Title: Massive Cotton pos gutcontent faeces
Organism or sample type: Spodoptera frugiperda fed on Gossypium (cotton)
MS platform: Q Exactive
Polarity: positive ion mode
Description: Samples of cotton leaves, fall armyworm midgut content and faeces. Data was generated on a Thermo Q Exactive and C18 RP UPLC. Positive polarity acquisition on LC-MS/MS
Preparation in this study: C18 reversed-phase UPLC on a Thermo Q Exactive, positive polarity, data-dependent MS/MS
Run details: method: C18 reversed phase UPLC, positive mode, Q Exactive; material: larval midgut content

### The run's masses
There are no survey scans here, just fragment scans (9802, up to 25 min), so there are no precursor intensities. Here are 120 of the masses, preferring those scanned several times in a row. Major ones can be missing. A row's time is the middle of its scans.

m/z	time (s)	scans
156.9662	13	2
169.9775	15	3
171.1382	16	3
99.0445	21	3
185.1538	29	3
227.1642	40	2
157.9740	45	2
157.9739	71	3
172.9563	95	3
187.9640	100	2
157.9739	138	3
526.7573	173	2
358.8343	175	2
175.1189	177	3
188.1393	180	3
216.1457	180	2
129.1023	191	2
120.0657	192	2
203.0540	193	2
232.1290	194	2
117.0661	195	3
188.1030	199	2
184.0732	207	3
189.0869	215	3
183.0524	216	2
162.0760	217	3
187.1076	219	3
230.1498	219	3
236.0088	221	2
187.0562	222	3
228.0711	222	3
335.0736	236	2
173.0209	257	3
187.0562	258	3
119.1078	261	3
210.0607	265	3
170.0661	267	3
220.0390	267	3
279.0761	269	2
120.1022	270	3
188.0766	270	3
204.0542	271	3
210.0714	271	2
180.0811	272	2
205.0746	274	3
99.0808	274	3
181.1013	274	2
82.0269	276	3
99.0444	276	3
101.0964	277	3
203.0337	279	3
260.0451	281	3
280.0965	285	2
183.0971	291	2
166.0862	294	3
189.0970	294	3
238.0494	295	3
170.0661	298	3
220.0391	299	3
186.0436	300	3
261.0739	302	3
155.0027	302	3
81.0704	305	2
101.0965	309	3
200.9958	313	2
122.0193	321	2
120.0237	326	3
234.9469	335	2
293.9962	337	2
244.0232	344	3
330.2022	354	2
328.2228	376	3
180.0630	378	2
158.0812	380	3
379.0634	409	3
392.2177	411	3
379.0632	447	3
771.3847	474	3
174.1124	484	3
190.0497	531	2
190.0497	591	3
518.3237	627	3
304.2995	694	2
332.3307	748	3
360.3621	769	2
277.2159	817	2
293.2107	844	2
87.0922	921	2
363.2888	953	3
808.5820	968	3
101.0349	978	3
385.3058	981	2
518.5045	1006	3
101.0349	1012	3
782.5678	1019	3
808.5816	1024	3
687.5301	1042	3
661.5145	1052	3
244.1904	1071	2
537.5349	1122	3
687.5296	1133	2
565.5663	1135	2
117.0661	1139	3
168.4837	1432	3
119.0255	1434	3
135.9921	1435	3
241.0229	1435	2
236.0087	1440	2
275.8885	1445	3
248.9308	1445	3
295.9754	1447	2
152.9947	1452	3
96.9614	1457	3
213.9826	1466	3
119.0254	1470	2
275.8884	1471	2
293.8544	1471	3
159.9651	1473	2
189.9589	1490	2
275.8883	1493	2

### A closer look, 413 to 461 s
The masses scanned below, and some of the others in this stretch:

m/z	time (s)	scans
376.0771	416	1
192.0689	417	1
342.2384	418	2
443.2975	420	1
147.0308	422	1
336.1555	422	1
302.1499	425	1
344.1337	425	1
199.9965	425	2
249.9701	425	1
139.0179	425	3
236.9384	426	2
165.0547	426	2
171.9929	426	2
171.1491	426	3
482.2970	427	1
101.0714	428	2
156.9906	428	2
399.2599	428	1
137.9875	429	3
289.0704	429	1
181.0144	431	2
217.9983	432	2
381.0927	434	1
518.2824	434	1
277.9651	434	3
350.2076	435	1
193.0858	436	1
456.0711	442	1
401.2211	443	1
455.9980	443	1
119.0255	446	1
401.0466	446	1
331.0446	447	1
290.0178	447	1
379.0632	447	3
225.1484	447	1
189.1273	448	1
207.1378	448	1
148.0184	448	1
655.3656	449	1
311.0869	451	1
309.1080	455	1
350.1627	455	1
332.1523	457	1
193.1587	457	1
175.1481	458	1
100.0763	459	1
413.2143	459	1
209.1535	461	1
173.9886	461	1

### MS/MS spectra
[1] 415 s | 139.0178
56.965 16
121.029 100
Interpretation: Reads as inorganic or metal-containing ion. A better scan would help confirm this. Estimated probability 0.74.

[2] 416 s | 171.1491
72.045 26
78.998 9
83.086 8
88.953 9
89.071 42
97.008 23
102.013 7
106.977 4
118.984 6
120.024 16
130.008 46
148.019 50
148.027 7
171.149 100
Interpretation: Ion formula C9H19N2O+; adduct and structure open.

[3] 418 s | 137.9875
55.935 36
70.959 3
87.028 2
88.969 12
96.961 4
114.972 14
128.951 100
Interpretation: Reads as inorganic or metal-containing ion. Estimated probability 0.80.

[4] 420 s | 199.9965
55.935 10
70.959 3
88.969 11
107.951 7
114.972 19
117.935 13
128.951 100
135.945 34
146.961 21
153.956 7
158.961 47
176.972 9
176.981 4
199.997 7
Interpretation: Reads as inorganic or metal-containing ion. Estimated probability 0.80.

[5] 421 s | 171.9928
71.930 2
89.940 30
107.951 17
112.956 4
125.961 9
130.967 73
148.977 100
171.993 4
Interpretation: Reads as inorganic or metal-containing ion. Estimated probability 0.80.

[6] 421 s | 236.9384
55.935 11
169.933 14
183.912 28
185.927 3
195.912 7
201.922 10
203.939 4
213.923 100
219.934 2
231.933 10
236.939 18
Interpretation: Reads as inorganic or metal-containing ion. Estimated probability 0.80.

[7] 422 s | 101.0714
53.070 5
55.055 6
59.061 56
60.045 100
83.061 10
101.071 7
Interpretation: Losses from the precursor: H2O to 83.061, C2H2O to 59.061. Low-mass fragments fit 83.061 C4H7N2+, 55.055 C4H7+.

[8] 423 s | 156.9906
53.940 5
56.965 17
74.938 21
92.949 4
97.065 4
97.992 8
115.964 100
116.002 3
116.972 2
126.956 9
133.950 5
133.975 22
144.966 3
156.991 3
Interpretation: Reads as inorganic or metal-containing ion. Estimated probability 0.80.

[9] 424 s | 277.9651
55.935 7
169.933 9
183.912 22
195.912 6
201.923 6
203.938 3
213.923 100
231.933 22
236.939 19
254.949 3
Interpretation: Reads as inorganic or metal-containing ion. Estimated probability 0.80.

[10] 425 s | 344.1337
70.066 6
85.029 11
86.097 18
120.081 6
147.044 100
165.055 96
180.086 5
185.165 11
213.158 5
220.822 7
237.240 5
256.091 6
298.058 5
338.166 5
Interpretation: Ion C15H22NO8+, likely [M+NH4]+ of C15H18O8; structure open. Estimated probability 0.95.

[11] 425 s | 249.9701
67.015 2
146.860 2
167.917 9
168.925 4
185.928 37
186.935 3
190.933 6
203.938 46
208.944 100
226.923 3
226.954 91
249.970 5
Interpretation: Reads as inorganic or metal-containing ion. Estimated probability 0.80.

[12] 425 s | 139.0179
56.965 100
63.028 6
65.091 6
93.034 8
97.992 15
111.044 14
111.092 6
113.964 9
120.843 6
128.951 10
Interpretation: Reads as inorganic or metal-containing ion. A better scan would help confirm this. Estimated probability 0.78.

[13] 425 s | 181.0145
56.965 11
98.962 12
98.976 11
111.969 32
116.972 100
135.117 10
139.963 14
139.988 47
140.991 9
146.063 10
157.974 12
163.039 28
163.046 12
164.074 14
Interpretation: Reads as inorganic or metal-containing ion. Estimated probability 0.80.

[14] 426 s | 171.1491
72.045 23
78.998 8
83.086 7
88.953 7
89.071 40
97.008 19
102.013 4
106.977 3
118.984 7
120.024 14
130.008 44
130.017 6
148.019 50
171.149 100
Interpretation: Ion formula C9H19N2O+; adduct and structure open.

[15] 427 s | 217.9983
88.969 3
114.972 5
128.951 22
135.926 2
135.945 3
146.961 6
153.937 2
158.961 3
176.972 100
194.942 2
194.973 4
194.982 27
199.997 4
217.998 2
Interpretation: Reads as inorganic or metal-containing ion. Estimated probability 0.80.

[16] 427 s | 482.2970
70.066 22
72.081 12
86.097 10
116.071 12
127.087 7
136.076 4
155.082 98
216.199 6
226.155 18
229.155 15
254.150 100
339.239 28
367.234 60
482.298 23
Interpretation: Ion C23H40N5O6+, likely [M+H]+ of C23H39N5O6; structure open. Estimated probability 0.97.

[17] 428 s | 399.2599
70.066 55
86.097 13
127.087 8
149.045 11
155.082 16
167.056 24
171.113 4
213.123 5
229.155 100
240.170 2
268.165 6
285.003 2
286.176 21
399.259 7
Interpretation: Ion C19H35N4O5+, likely [M+H]+ of C19H34N4O5; structure open. Estimated probability 0.97.
Chance of each structure for C19H34N4O5 [M+H]+:
- CC(C)CC(N)C(=O)NCC(=O)N1CCCC1C(=O)NC(CC(C)C)C(=O)O (in silico) (0.04)
- CCC(C)C(NC(=O)C1CCCN1C(=O)CNC(=O)C(N)CC(C)C)C(=O)O (in silico) (0.03)
- CCC(C)C(N)C(=O)NCC(=O)N1CCCC1C(=O)NC(CC(C)C)C(=O)O (in silico) (0.03)
- something else (0.90)

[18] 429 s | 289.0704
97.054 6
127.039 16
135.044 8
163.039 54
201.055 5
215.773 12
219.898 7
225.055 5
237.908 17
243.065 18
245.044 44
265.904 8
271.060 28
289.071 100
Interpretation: Ion formula C15H13O6+; adduct and structure open. Estimated probability 1.00.

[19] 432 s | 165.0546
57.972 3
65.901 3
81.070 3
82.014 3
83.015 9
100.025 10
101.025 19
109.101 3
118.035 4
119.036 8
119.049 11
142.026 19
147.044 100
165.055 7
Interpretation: Ion formula C9H9O3+; adduct and structure open. Estimated probability 1.00.

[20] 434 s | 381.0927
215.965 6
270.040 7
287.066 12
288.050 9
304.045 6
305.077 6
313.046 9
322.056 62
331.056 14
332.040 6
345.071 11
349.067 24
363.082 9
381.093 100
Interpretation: Formula only (level 4): C16H16N2O9, [M+H]+.

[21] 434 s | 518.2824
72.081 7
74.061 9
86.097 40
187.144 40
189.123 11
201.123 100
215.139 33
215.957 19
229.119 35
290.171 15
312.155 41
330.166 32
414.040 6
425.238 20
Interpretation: Low-mass fragments fit 86.097 C5H12N+, 72.081 C4H10N+. Often a marker: 86.097 (leucine or isoleucine immonium); isomers are possible.

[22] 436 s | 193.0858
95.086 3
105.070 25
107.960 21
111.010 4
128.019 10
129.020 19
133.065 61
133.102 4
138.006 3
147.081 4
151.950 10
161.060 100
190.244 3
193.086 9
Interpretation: Ion formula C11H13O3+; adduct and structure open. Estimated probability 1.00.

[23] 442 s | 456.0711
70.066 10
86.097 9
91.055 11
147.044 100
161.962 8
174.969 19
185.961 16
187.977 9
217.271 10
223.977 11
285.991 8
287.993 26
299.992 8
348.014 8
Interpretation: Low-mass fragments fit 91.055 C7H7+, 86.097 C5H12N+.

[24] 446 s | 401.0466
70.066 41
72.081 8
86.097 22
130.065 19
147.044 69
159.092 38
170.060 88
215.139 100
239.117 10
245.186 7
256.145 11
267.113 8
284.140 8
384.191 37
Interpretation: Low-mass fragments fit 159.092 C10H11N2+, 130.065 C9H8N+, 86.097 C5H12N+, 72.081 C4H10N+, 70.066 C4H8N+. Often a marker: 159.092 (tryptophan immonium), 130.065 (indole methylene), 86.097 (leucine or isoleucine immonium); isomers are possible.

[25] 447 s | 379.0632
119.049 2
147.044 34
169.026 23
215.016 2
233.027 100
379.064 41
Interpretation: [M+Na]+ of C15H16O10; best candidate, uncertain: Coumaroyl + C6H9O8, O=C(C=Cc1ccc(O)cc1)OC(C(=O)O)C(O)C(O)C(O)C(=O)O. Estimated probability 0.67.
Chance of each structure for C15H16O10 [M+Na]+:
- Coumaroyl + C6H9O8, O=C(C=Cc1ccc(O)cc1)OC(C(=O)O)C(O)C(O)C(O)C(=O)O (0.67)
- something else (0.33)

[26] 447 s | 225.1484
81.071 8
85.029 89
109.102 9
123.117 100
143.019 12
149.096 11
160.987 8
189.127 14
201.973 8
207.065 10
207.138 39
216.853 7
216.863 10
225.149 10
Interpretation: Losses from the precursor: H2O to 207.138, 2 H2O to 189.127. Ion C13H21O3+, likely [M+H]+ of C13H20O3; structure open. Estimated probability 0.87.

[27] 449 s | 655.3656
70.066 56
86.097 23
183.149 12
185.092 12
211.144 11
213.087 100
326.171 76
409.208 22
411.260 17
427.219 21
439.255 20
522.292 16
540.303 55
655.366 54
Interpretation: Ion C30H51N6O10+, likely [M+H]+ of C30H50N6O10; structure open. Estimated probability 0.99.

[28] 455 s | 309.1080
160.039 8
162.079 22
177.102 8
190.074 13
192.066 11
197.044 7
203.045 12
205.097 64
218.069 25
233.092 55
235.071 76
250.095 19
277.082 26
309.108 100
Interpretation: Losses from the precursor: CH4O to 277.082. Best ion formula, uncertain: C14H17N2O6+. Estimated probability 0.66.

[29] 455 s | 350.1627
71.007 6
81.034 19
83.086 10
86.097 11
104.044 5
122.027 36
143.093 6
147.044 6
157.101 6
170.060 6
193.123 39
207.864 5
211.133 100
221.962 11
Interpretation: Ion C15H28NO6S+, likely [M+H]+ of C15H27NO6S; structure open. Estimated probability 0.91. Likely class: Carboxylic acids and derivatives.

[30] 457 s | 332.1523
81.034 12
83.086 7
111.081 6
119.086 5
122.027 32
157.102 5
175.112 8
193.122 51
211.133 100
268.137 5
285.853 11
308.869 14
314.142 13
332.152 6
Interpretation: Appears at about the same time as scan 29, and together they fit one molecule, C15H27NO6S, as [M+H]+ there and [M+H-H2O]+ here. So this ion is probably C15H26NO5S+.

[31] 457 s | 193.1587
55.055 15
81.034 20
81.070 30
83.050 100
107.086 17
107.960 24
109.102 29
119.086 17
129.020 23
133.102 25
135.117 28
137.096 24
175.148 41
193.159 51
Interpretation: Ion formula C13H21O+; adduct and structure open. Estimated probability 1.00.

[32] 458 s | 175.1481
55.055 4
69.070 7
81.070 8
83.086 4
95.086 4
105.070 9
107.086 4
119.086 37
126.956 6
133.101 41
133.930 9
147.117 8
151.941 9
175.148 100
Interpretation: Ion formula C13H19+; adduct and structure open. Estimated probability 1.00.
Chance of each structure for C13H20O [M+H-H2O]+:
- 2,5,5-trimethyl-1,3,6,7-tetrahydronaphthalen-2-ol, CC1(O)CC=C2C(=CCCC2(C)C)C1 (0.12)
- CC1=CC2=CC(O)CC(C)(C)C2CC1 (in silico) (0.03)
- something else (0.85)

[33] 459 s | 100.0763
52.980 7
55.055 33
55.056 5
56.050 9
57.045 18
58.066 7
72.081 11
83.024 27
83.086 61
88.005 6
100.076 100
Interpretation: Losses from the precursor: CO to 72.081, C2H2O to 58.066, CH3NO to 55.055. Low-mass fragments fit 72.081 C4H10N+, 57.045 C2H5N2+, 56.050 C3H6N+.

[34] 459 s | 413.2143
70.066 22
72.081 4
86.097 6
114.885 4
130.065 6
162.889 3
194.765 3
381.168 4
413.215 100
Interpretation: Low-mass fragments fit 130.065 C9H8N+, 86.097 C5H12N+, 72.081 C4H10N+, 70.066 C4H8N+. Often a marker: 130.065 (indole methylene), 86.097 (leucine or isoleucine immonium), 70.066 (proline immonium); isomers are possible.

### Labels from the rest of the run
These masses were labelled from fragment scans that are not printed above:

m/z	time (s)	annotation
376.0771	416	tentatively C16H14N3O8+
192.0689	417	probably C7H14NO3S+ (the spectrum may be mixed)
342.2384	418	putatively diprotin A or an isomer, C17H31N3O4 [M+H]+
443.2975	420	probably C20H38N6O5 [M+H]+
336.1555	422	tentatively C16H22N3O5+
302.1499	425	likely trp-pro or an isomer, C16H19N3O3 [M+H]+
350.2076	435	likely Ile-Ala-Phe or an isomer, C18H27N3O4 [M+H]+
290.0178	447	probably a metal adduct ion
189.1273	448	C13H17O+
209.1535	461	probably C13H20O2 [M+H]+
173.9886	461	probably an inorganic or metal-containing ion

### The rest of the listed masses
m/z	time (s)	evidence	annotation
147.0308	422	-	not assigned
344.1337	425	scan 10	probably C15H18O8 [M+NH4]+
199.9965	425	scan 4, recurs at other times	probably an inorganic or metal-containing ion (perhaps background, or a peak's tail)
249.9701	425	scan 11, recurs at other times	probably an inorganic or metal-containing ion (perhaps background, or a peak's tail)
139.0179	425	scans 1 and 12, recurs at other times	probably an inorganic or metal-containing ion (perhaps background, or a peak's tail)
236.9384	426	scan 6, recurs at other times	probably an inorganic or metal-containing ion (perhaps background, or a peak's tail)
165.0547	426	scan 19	C9H9O3+
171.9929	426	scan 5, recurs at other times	probably an inorganic or metal-containing ion (perhaps background, or a peak's tail)
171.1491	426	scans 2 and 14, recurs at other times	probably C9H19N2O+ (perhaps background, or a peak's tail)
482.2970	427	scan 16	probably C23H39N5O6 [M+H]+
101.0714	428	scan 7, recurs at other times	not assigned (perhaps background, or a peak's tail)
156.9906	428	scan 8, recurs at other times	probably an inorganic or metal-containing ion (perhaps background, or a peak's tail)
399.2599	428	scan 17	probably C19H34N4O5 [M+H]+
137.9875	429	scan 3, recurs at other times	probably an inorganic or metal-containing ion (perhaps background, or a peak's tail)
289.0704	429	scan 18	C15H13O6+
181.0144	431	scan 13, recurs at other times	probably an inorganic or metal-containing ion (perhaps background, or a peak's tail)
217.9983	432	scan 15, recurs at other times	probably an inorganic or metal-containing ion (perhaps background, or a peak's tail)
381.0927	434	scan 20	probably C16H16N2O9 [M+H]+
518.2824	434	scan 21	not assigned
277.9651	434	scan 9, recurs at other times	probably an inorganic or metal-containing ion (perhaps background, or a peak's tail)
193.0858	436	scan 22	C11H13O3+
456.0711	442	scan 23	not assigned
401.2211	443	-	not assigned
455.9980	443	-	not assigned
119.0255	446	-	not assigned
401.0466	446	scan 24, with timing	probably [M+2Na-H]+ of the molecule that gives 379.0632 (tentatively Coumaroyl + C6H9O8)
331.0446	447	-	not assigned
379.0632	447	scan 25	tentatively Coumaroyl + C6H9O8, C15H16O10 [M+Na]+
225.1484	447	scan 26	probably C13H20O3 [M+H]+
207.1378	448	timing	probably [M+H-H2O]+ of the molecule that gives 225.1484 (C13H20O3)
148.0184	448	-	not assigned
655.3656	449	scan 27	probably C30H50N6O10 [M+H]+
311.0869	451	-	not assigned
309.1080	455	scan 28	tentatively C14H17N2O6+
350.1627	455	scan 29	probably C15H27NO6S [M+H]+
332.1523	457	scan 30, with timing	probably [M+H-H2O]+ of the molecule that gives 350.1627 (C15H27NO6S)
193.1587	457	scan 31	C13H21O+
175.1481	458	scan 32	C13H19+
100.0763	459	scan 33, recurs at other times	not assigned (perhaps background, or a peak's tail)
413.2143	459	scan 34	not assigned

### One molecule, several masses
- At 447 s, 2 masses probably come from one molecule, tentatively Coumaroyl + C6H9O8 (C15H16O10): 379.0632 [M+Na]+ and 401.0466 [M+2Na-H]+.
- At 447 s, 2 masses probably come from one molecule, C13H20O3: 225.1484 [M+H]+ and 207.1378 [M+H-H2O]+.
- At 455 s, 2 masses probably come from one molecule, C15H27NO6S: 350.1627 [M+H]+ and 332.1523 [M+H-H2O]+.